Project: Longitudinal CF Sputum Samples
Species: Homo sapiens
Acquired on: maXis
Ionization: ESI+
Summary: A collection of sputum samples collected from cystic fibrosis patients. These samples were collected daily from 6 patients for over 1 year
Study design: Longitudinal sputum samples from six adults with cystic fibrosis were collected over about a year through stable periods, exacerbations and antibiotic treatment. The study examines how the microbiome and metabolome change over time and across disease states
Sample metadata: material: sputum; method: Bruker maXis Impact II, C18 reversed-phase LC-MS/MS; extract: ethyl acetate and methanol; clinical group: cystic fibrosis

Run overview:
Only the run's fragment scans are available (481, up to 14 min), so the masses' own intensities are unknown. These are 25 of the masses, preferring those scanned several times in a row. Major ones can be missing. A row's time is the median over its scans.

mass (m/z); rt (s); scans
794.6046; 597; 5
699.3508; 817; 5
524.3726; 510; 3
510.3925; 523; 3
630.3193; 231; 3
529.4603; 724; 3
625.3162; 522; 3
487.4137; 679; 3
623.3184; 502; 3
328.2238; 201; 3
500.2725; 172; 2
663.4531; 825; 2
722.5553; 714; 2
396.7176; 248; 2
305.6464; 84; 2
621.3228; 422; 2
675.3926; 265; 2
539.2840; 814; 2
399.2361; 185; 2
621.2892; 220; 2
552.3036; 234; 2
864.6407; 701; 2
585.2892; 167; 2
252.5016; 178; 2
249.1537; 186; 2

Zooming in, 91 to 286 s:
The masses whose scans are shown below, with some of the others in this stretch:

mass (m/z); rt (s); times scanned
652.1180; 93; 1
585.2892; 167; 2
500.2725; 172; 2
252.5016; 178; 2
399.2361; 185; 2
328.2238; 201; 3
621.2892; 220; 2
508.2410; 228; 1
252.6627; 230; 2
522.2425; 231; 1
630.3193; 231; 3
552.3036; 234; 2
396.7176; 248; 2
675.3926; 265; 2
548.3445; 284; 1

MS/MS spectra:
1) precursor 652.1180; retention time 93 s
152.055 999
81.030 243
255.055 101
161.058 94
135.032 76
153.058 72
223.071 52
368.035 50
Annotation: Tentatively Cc1cn(C2CC(O)C(COP(=O)(O)OC3CC(n4cnc5c(=O)[nH]c(N)nc54)OC3COP(=O)(O)O)O2)c(=O)[nH]c1=O or a related isomer (C20H27N7O14P2, [M+H]+). Confidence 0.52. Class: Pyrimidine nucleotides.
Annotated peaks: 152.055 C4H10NO5+
Chance of each structure for C20H27N7O14P2 [M+H]+: 0.42 Cc1cn(C2CC(O)C(COP(=O)(O)OC3CC(n4cnc5c(=O)[nH]c(N)nc54)OC3COP(=O)(O)O)O2)c(=O)[nH]c1=O; 0.18 Cc1cn(C2CC(OP(=O)(O)OCC3OC(n4cnc5c(=O)[nH]c(N)nc54)CC3O)C(COP(=O)(O)O)O2)c(=O)[nH]c1=O; 0.03 Cc1cn(C2CC(OP(=O)(O)O)C(COP(=O)(O)O)(CC3OC(n4cnc5c(=O)[nH]c(N)nc54)CC3O)O2)c(=O)[nH]c1=O; 0.37 not listed

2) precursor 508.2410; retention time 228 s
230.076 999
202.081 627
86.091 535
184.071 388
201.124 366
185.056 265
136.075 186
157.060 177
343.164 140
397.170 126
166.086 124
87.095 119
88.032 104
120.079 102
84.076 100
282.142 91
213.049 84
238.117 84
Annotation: Low-mass fragments fit 157.060 C6H9N2O3+. Formula: undetermined. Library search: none.

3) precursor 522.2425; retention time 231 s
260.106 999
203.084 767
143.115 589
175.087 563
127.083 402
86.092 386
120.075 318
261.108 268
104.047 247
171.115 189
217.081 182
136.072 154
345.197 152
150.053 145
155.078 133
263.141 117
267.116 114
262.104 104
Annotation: Best ion formula, uncertain: C21H40N5O6S2+. Confidence 0.69.
Annotated peaks: 136.072 C3H10N3O3+; 175.087 C10H11N2O+; 217.081 C8H13N2O5+

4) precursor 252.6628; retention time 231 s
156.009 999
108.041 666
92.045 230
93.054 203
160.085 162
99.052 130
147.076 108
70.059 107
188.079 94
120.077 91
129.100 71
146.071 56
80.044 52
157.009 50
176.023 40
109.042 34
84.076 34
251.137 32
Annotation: Formula: undetermined. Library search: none.

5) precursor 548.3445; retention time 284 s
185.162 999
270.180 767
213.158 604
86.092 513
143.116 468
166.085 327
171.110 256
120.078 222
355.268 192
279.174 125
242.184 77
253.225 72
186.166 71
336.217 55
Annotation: Best ion formula, uncertain: C28H46N5O6+. A better scan would help confirm this.

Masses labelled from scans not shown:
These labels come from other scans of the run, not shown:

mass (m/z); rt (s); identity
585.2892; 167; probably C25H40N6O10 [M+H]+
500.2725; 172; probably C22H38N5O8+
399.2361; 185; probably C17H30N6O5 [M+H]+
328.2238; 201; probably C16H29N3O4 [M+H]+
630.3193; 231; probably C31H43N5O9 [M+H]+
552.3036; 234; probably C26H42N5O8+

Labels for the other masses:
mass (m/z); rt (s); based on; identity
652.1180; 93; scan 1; tentatively Cc1cn(C2CC(O)C(COP(=O)(O)OC3CC(n4cnc5c(=O)[nH]c(N)nc54)OC3COP(=O)(O)O)O2)c(=O)[nH]c1=O or an isomer, C20H27N7O14P2 [M+H]+
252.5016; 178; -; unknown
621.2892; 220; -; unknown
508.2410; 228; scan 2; unknown
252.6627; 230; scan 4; unknown
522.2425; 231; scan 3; tentatively C21H40N5O6S2+
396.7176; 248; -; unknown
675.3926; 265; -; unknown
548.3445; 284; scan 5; tentatively C28H46N5O6+